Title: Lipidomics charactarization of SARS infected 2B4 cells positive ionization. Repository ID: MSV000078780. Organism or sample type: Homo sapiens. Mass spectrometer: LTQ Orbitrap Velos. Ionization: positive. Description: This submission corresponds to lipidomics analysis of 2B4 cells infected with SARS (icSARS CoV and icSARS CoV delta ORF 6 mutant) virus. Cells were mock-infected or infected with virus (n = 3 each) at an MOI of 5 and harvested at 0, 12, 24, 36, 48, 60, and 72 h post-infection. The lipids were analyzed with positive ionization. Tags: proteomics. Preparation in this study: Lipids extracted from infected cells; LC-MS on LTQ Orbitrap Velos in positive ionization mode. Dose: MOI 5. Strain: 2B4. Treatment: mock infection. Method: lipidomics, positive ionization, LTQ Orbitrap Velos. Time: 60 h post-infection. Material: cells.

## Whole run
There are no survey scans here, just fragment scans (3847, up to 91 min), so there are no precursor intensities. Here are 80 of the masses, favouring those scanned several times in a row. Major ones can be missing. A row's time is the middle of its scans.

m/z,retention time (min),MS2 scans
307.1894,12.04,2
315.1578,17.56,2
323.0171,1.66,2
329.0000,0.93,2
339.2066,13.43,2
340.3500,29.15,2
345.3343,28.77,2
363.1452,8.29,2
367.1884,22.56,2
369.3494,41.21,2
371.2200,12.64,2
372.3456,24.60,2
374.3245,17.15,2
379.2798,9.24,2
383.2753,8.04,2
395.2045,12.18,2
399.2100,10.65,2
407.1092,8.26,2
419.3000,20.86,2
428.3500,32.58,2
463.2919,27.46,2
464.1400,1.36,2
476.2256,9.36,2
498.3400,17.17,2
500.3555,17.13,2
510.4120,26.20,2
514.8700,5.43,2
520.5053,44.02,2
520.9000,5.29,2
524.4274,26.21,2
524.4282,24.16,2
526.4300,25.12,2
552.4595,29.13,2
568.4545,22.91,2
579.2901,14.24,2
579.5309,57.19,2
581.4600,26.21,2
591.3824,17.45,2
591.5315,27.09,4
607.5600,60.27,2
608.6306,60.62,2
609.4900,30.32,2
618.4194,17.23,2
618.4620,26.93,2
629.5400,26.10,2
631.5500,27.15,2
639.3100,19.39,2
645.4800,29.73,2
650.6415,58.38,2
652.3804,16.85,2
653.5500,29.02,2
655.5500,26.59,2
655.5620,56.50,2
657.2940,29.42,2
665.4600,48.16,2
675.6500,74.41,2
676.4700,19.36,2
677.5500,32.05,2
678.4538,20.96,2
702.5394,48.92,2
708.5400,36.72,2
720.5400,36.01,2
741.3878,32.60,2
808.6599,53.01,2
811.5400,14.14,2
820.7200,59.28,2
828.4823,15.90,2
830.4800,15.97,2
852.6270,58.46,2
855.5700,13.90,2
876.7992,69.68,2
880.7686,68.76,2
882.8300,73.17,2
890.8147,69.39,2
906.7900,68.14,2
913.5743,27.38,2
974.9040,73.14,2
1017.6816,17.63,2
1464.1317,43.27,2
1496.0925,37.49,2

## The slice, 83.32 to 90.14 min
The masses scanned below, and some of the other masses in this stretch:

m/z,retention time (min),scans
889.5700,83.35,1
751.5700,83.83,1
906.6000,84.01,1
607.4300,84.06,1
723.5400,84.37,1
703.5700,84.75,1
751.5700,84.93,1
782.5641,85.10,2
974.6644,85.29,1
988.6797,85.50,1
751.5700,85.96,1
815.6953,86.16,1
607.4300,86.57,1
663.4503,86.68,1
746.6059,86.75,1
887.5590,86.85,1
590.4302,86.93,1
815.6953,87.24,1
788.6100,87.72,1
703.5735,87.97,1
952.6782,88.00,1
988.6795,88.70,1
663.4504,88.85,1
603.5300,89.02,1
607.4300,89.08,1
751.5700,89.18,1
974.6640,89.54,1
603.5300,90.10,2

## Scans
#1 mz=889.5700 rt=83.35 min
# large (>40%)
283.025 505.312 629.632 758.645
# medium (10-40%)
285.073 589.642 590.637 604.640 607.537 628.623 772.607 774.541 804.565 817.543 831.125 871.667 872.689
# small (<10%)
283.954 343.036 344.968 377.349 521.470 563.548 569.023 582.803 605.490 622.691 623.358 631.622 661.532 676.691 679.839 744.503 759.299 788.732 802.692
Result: Ion formula probably C47H84O13P+. What was isolated is the M+2 isotope of that ion.

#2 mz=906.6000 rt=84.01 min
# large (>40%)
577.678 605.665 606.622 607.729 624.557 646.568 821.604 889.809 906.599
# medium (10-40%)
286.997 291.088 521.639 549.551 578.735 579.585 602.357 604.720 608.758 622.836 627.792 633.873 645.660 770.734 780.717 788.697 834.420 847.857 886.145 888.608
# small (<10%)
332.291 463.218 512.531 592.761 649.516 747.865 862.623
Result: Ion formula probably C47H89NO13P+. Another ion of the same compound would help confirm this.

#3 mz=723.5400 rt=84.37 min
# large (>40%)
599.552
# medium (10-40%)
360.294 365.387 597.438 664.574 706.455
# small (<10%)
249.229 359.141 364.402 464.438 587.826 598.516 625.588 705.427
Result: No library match. Ranked ion formulas (unconfirmed): C41H76N2O6P+ 0.12.

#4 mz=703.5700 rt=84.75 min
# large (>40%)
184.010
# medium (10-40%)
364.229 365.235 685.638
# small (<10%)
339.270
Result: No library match. Ranked ion formulas (unconfirmed): C39H80N2O6P+ 0.17.

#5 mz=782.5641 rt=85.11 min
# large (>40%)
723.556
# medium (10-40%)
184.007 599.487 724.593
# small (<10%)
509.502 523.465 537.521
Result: A weak lead: PC 36:4, C44H80NO8P, [M+H]+. Confidence 0.58.
Peak formulas, by exact mass: 537.521 C35H69O3+ | 723.556 C42H78NO6P+•

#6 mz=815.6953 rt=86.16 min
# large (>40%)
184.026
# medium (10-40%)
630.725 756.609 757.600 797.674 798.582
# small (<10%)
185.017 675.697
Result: Ion formula probably C47H96N2O6P+.

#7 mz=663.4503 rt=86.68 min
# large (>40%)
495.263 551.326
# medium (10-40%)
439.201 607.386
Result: Likely Tris(2,4-di-tert-butylphenyl)phosphate, CC(C)(C)c1ccc(OP(=O)(Oc2ccc(C(C)(C)C)cc2C(C)(C)C)Oc2ccc(C(C)(C)C)cc2C(C)(C)C)c(C(C)(C)C)c1 or a close isomer (C42H63O4P, [M+H]+). Confidence 0.75.
Peak formulas, by exact mass: 439.201 C26H32O4P+ | 495.263 C30H40O4P+ | 551.326 C34H48O4P+ | 607.386 C38H56O4P+ (C4H8 lost)
Candidates for C42H63O4P [M+H]+, with the chance of each: 0.43 Tris(2,4-di-tert-butylphenyl)phosphate, CC(C)(C)c1ccc(OP(=O)(Oc2ccc(C(C)(C)C)cc2C(C)(C)C)Oc2ccc(C(C)(C)C)cc2C(C)(C)C)c(C(C)(C)C)c1 | 0.04 tris(3,5-ditert-butylphenyl) phosphate, CC(C)(C)c1cc(OP(=O)(Oc2cc(C(C)(C)C)cc(C(C)(C)C)c2)Oc2cc(C(C)(C)C)cc(C(C)(C)C)c2)cc(C(C)(C)C)c1 | 0.53 none of these

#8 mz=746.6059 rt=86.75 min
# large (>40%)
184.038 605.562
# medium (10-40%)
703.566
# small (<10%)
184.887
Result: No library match. Ranked ion formulas (unconfirmed): C49H80NO4+ 0.33.

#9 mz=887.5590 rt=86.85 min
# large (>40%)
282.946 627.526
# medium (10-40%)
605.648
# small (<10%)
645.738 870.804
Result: Likely the lipid PI 38:4 (C47H83O13P, [M+H]+). Confidence 0.74.

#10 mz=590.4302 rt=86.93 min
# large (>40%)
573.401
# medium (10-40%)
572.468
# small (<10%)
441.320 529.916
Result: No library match. Ranked ion formulas (unconfirmed): C37H56N3O3+ 0.42.

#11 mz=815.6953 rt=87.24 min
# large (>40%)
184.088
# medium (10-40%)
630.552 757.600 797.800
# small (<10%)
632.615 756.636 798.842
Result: A weak lead: SM 42:1;O2, C47H95N2O6P, [M+H]+. Confidence 0.56.

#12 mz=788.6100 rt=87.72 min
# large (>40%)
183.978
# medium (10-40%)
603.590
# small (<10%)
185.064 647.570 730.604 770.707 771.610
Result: Ion formula probably C44H87NO8P+. A better scan would help confirm this. Confidence 0.72.
Peak formulas, by exact mass: 647.570 C38H80O5P+ | 730.604 C42H85NO6P+ (C2H2O2 lost)

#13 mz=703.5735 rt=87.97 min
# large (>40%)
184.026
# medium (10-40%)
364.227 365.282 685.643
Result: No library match. Ranked ion formulas (unconfirmed): C46H75N2O3+ 0.21.

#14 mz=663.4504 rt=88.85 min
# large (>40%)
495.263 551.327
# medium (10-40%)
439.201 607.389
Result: Likely Tris(2,4-di-tert-butylphenyl)phosphate, CC(C)(C)c1ccc(OP(=O)(Oc2ccc(C(C)(C)C)cc2C(C)(C)C)Oc2ccc(C(C)(C)C)cc2C(C)(C)C)c(C(C)(C)C)c1 or a close isomer (C42H63O4P, [M+H]+). Confidence 0.75.
Peak formulas, by exact mass: 439.201 C26H32O4P+ | 495.263 C30H40O4P+ | 551.327 C34H48O4P+ | 607.389 C38H56O4P+ (C4H8 lost)
Candidates for C42H63O4P [M+H]+, with the chance of each: 0.43 Tris(2,4-di-tert-butylphenyl)phosphate, CC(C)(C)c1ccc(OP(=O)(Oc2ccc(C(C)(C)C)cc2C(C)(C)C)Oc2ccc(C(C)(C)C)cc2C(C)(C)C)c(C(C)(C)C)c1 | 0.04 tris(3,5-ditert-butylphenyl) phosphate, CC(C)(C)c1cc(OP(=O)(Oc2cc(C(C)(C)C)cc(C(C)(C)C)c2)Oc2cc(C(C)(C)C)cc(C(C)(C)C)c2)cc(C(C)(C)C)c1 | 0.53 none of these

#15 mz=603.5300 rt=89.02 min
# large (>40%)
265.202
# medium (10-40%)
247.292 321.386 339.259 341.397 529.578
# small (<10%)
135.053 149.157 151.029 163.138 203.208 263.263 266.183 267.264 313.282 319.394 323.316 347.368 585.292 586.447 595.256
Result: Ion formula probably C39H71O4+. A better scan would help confirm this. Much of the strong signal is not assigned to this ion.

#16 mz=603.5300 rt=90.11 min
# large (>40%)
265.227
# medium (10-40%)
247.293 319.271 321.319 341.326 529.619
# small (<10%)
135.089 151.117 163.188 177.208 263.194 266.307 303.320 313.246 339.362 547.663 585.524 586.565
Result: Composition C39H71O4+; not identified further. A better scan would help confirm this. Much of the strong signal is not assigned to this ion.

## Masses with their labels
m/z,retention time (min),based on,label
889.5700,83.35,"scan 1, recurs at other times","perhaps an isotope peak of C47H84O13P+ (perhaps background, or a peak's tail)"
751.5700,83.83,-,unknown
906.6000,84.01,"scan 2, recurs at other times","tentatively C47H89NO13P+ (perhaps background, or a peak's tail)"
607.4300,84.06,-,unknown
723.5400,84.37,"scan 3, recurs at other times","unknown (perhaps background, or a peak's tail)"
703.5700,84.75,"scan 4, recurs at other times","unknown (perhaps background, or a peak's tail)"
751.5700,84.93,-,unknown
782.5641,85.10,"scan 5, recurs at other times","tentatively PC 36:4, C44H80NO8P [M+H]+ (perhaps background, or a peak's tail)"
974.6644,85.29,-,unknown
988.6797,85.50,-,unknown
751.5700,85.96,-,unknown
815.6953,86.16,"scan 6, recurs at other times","tentatively C47H96N2O6P+ (perhaps background, or a peak's tail)"
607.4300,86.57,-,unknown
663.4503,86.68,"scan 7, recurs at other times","likely Tris(2,4-di-tert-butylphenyl)phosphate or an isomer, C42H63O4P [M+H]+, usually a lab contaminant (perhaps background, or a peak's tail)"
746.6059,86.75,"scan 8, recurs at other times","unknown (perhaps background, or a peak's tail)"
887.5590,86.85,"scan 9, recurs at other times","likely PI 38:4, C47H83O13P [M+H]+ (perhaps background, or a peak's tail)"
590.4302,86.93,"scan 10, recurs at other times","unknown (perhaps background, or a peak's tail)"
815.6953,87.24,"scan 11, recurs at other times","tentatively SM 42:1;O2, C47H95N2O6P [M+H]+ (perhaps background, or a peak's tail)"
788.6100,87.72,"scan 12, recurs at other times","tentatively C44H87NO8P+ (perhaps background, or a peak's tail)"
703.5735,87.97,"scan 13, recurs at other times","unknown (perhaps background, or a peak's tail)"
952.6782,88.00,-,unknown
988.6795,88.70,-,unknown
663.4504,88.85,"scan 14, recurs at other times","likely Tris(2,4-di-tert-butylphenyl)phosphate or an isomer, C42H63O4P [M+H]+, usually a lab contaminant (perhaps background, or a peak's tail)"
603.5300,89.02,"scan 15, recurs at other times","tentatively C39H71O4+ (the spectrum may be mixed) (perhaps background, or a peak's tail)"
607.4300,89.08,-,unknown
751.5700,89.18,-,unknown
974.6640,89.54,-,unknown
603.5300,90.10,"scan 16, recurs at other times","probably C39H71O4+ (the spectrum may be mixed) (perhaps background, or a peak's tail)"